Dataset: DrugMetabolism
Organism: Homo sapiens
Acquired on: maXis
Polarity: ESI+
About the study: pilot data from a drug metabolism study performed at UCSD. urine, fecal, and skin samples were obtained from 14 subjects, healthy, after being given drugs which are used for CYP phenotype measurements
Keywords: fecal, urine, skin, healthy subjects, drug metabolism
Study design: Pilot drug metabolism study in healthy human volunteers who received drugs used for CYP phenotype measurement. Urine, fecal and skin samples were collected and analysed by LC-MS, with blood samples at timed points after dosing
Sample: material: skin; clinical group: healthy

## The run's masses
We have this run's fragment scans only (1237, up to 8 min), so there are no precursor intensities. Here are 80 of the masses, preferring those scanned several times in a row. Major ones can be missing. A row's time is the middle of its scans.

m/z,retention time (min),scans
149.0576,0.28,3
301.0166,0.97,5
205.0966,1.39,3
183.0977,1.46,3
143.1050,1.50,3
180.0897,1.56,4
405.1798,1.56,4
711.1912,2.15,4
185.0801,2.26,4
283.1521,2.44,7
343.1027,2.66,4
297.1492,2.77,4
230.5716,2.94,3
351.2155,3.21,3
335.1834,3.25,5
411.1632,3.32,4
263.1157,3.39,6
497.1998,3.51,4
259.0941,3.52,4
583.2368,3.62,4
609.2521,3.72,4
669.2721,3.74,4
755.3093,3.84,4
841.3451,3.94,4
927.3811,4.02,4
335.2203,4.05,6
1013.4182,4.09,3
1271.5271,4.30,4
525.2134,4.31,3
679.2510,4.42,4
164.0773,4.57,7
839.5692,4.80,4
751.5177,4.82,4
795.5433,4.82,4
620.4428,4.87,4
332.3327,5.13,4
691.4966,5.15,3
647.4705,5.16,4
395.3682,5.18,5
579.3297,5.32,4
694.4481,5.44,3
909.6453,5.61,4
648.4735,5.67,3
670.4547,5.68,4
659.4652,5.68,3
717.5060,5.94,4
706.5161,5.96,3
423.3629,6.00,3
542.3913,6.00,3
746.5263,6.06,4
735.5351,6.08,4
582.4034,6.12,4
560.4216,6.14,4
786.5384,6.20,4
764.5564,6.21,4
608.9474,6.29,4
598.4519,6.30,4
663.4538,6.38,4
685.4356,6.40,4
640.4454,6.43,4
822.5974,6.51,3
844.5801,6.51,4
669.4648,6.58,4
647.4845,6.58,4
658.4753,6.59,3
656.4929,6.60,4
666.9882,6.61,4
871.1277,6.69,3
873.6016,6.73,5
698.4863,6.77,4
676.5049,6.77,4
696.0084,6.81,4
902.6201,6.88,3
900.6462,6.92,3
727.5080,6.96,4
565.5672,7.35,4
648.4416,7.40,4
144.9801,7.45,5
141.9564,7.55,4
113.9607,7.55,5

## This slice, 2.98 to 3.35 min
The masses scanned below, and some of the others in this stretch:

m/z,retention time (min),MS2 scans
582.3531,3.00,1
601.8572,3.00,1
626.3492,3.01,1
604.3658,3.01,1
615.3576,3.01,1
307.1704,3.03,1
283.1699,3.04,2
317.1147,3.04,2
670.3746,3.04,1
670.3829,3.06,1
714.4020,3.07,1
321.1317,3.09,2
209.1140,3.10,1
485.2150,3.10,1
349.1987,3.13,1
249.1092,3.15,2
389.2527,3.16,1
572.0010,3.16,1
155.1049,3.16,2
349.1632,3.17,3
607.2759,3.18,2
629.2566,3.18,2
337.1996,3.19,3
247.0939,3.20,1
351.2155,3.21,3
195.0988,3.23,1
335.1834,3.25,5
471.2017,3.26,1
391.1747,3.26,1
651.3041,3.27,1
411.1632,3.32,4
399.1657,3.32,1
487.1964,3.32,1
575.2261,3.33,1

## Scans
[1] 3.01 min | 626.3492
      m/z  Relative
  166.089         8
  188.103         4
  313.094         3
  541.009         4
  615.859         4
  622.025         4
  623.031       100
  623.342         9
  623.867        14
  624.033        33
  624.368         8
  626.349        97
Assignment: Ion formula probably C32H52NO11+. This scan alone may not settle the call. Some main peaks are unassigned, so the spectrum may be mixed.

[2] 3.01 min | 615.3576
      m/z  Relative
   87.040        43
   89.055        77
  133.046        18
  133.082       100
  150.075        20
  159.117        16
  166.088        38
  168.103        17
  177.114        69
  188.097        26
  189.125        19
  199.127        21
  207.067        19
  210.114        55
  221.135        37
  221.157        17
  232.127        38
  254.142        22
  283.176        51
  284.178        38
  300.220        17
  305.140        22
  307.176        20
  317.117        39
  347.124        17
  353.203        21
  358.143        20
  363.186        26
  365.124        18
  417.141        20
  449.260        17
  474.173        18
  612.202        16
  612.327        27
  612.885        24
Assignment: Ion formula probably C34H51N2O8+. Another ion of the same compound would help confirm this. Confidence 0.51.
Peaks:
- 150.075 C5H12NO4+
- 159.117 C12H15+
- 168.103 C9H14NO2+
- 189.125 C13H17O+
- 221.135 C10H21O5+
- 283.176 C12H27O7+
- 317.117 C21H17O3+
- 347.124 C17H19N2O6+
- 353.203 C18H29N2O5+
- 365.124 C18H21O8+
- 449.260 C24H37N2O6+

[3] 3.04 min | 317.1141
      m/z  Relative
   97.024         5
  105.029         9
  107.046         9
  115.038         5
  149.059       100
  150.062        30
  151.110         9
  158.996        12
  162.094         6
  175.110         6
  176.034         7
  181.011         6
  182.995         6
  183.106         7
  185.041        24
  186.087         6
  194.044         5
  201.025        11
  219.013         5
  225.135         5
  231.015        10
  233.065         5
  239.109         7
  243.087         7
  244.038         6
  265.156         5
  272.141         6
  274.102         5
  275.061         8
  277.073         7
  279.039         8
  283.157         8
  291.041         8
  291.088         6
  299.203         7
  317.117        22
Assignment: Likely formula C19H18O3 ([M+Na]+, ion C19H18NaO3+). Another ion of the same compound would help confirm this. Confidence 0.71.
Peaks:
- 97.024 C3H6NaO2+
- 107.046 C5H8NaO+
- 115.038 C5H7O3+
- 149.059 C9H9O2+

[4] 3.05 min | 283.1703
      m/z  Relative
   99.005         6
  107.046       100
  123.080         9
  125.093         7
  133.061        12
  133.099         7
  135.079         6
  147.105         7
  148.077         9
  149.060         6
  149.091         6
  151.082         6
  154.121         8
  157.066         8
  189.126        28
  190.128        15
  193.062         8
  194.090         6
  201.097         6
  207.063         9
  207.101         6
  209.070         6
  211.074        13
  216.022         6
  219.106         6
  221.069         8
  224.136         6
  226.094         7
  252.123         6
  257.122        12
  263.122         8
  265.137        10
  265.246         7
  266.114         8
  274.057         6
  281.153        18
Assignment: Ion formula probably C19H23O2+. This scan alone may not settle the call. Some main peaks are unassigned, so the spectrum may be mixed.

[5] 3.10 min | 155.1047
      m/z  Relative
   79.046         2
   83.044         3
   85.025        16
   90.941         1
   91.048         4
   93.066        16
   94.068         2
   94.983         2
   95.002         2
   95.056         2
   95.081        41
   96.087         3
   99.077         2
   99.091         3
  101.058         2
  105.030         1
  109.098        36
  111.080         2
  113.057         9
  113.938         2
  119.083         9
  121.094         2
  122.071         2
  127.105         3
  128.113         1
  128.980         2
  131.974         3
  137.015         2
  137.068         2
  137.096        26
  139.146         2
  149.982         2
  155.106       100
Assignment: Precursor loses 2 H2O to 119.083, C3H6 to 113.057, CH2O2 to 109.098. By mass alone: 99.091 C5H11N2+.

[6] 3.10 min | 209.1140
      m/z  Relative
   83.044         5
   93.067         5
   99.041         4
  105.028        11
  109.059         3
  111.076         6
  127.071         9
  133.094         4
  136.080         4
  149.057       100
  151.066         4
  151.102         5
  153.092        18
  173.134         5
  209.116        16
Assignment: Ion formula probably C10H18NaO3+. This scan alone may not settle the call. Confidence 0.88.
Peaks:
- 127.071 C5H12NaO2+ (loss of C5H6O)
- 149.057 C7H10NaO2+ (loss of C3H8O)
- 153.092 C9H13O2+
- 209.116 C10H18NaO3+ (precursor)
Possible structures for C10H18O3 [M+Na]+ (probability):
- Cyclobutyrol, CCC(C(=O)O)C1(O)CCCCC1 7%
- 2-propoxycyclohexane-1-carboxylic acid, CCCOC1CCCCC1C(=O)O 3%
- none of these 90%

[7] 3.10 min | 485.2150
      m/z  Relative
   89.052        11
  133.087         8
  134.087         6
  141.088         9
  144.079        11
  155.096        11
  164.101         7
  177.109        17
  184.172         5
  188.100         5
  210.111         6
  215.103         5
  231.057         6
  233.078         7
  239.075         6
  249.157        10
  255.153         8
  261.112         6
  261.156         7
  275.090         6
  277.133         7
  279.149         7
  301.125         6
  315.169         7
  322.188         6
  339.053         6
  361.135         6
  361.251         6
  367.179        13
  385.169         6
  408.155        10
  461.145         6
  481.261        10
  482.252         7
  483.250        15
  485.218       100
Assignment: Composition C25H34NaO8+; not identified further. Another ion of the same compound would help confirm this.

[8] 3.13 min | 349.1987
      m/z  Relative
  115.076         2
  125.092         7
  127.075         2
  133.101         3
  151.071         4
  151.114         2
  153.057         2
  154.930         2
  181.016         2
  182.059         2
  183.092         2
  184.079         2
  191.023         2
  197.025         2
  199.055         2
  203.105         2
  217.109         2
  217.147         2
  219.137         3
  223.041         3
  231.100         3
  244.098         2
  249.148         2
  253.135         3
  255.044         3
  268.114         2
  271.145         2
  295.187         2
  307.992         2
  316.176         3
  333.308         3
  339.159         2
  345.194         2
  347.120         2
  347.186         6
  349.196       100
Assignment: Ion formula probably C20H29O5+. This scan alone may not settle the call.

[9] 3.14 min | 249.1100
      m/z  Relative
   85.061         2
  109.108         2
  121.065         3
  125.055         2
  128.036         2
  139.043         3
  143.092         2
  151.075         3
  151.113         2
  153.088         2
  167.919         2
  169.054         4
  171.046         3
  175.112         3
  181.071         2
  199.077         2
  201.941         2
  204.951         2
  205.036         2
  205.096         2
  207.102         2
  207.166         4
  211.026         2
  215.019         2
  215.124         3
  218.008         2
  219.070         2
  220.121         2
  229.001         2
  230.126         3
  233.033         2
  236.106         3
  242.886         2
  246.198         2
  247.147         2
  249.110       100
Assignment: Composition C12H18NaO4+; not identified further. Another ion of the same compound would help confirm this.

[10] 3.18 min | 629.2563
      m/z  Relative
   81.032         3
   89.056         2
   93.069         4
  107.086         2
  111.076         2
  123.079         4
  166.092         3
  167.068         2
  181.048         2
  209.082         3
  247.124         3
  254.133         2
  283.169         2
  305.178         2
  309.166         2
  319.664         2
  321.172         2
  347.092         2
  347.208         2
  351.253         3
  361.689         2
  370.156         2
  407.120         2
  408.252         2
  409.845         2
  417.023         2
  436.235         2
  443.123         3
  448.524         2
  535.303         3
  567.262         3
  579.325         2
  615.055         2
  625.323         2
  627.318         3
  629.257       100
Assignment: Likely formula C33H40O12 ([M+H]+, ion C33H41O12+). This scan alone may not settle the call. Confidence 0.75.
Peaks:
- 81.032 C5H5O+
- 93.069 C7H9+
- 107.086 C8H11+
- 123.079 C8H11O+
- 167.068 C9H11O3+
- 181.048 C9H9O4+
- 209.082 C11H13O4+
- 283.169 C19H23O2+
- 347.092 C21H15O5+
- 347.208 C17H31O7+
- 351.253 C21H35O4+
- 407.120 C16H23O12+
- 567.262 C32H39O9+ (loss of CH2O3)
- 629.257 C33H41O12+ (precursor)
Possible structures for C33H40O12 [M+H]+ (probability):
- COc1cc(C(=O)OCC2OC(OC(CCc3ccc(O)cc3)CC(O)CCc3ccc(O)cc3)C(O)C(O)C2O)ccc1O (in silico) 14%
- none of these 86%

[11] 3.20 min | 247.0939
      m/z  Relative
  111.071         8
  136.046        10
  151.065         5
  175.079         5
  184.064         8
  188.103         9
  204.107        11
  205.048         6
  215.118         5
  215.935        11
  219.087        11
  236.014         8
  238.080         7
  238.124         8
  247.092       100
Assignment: Ion formula probably C12H16NaO4+. This scan alone may not settle the call.

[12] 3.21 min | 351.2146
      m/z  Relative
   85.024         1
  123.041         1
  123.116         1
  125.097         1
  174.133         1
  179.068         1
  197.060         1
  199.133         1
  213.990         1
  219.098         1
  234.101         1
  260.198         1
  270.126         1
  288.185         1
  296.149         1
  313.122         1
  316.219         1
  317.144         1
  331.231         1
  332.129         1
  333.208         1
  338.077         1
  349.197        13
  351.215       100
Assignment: Ion formula probably C18H32NaO5+. This scan alone may not settle the call.

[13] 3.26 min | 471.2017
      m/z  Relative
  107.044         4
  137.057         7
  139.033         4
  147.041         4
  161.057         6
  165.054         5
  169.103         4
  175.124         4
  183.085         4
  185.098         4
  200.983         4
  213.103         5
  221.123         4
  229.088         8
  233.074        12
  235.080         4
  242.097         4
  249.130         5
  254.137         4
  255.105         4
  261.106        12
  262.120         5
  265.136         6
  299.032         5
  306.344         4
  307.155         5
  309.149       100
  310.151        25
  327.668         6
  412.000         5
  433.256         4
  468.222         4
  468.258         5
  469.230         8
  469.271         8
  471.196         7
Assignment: Ion formula probably C26H31O8+. This scan alone may not settle the call. Confidence 0.76.
Peaks:
- 165.054 C9H9O3+
- 235.080 C9H15O7+
- 249.130 C11H21O6+
- 307.155 C17H23O5+
- 309.149 C20H21O3+
- 471.196 C26H31O8+ (precursor)

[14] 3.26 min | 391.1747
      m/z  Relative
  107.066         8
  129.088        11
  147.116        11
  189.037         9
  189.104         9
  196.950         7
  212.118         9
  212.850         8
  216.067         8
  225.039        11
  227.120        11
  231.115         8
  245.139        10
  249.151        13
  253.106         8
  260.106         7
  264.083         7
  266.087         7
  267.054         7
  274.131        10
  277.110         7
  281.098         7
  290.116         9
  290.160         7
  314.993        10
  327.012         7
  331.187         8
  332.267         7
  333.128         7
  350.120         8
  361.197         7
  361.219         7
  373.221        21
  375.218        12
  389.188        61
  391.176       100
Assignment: Ion formula probably C21H27O7+. Another ion of the same compound would help confirm this.

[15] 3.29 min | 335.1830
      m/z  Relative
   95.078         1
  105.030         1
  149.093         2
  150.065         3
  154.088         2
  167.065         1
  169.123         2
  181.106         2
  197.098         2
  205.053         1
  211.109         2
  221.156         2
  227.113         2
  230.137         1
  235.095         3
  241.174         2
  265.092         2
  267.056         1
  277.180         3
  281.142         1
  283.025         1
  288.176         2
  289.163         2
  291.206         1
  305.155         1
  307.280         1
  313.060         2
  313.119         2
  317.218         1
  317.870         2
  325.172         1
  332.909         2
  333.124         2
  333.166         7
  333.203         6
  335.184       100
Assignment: Ion formula probably C17H28NaO5+. Another ion of the same compound would help confirm this.

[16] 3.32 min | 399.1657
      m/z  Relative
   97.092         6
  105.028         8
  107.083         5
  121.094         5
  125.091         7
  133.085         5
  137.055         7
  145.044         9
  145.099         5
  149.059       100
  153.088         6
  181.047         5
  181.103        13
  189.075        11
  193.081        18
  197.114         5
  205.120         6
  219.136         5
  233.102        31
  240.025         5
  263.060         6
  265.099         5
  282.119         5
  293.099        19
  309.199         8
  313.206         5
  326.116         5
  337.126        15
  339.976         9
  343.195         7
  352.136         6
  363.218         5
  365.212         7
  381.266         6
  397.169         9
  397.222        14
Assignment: Likely formula C19H26O9 ([M+H]+, ion C19H27O9+). Confidence 0.86. Likely class: Benzene and substituted derivatives. This scan alone may not settle the call.
Peaks:
- 133.085 C6H13O3+
- 145.099 C11H13+
- 149.059 C9H9O2+
- 181.047 C9H9O4+
- 189.075 C8H13O5+
- 205.120 C13H17O2+
- 219.136 C14H19O2+
- 233.102 C10H17O6+
- 293.099 C15H17O6+
- 337.126 C17H21O7+ (loss of C2H6O2)
Possible structures for C19H26O9 [M+H]+ (probability):
- O=C(CCC(=O)OCCOCCOC(=O)c1ccccc1)OCCOCCO (in silico) 10%
- O=C(O)CCC(=O)OCCOCCOCCOCCOC(=O)c1ccccc1 (in silico) 3%
- none of these 87%

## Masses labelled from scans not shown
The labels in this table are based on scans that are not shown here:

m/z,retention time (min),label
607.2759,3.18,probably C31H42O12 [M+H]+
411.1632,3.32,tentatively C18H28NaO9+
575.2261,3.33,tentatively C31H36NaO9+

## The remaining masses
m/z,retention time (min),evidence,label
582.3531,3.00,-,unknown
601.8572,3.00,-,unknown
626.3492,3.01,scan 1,tentatively C32H52NO11+ (the spectrum may be mixed)
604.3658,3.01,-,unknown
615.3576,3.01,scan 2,tentatively C34H51N2O8+
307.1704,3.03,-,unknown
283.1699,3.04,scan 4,tentatively C19H23O2+ (the spectrum may be mixed)
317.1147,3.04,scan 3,probably C19H18O3 [M+Na]+
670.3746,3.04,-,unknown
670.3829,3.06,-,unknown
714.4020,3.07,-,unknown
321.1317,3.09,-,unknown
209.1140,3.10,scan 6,tentatively C10H18NaO3+
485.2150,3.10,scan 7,probably C25H34NaO8+
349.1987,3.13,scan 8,tentatively C20H29O5+
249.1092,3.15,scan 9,probably C12H18NaO4+
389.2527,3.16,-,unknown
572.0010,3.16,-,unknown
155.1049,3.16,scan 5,unknown
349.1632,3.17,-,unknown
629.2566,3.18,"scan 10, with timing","probably C33H40O12 [M+H]+, though it may just be [M+Na]+ of the molecule that gives 607.2759 (C31H42O12)"
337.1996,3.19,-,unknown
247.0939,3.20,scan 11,tentatively C12H16NaO4+
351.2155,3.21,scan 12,tentatively C18H32NaO5+
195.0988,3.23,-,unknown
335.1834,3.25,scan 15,tentatively C17H28NaO5+
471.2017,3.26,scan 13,tentatively C26H31O8+
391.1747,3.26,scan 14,tentatively C21H27O7+
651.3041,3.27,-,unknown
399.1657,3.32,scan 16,probably C19H26O9 [M+H]+
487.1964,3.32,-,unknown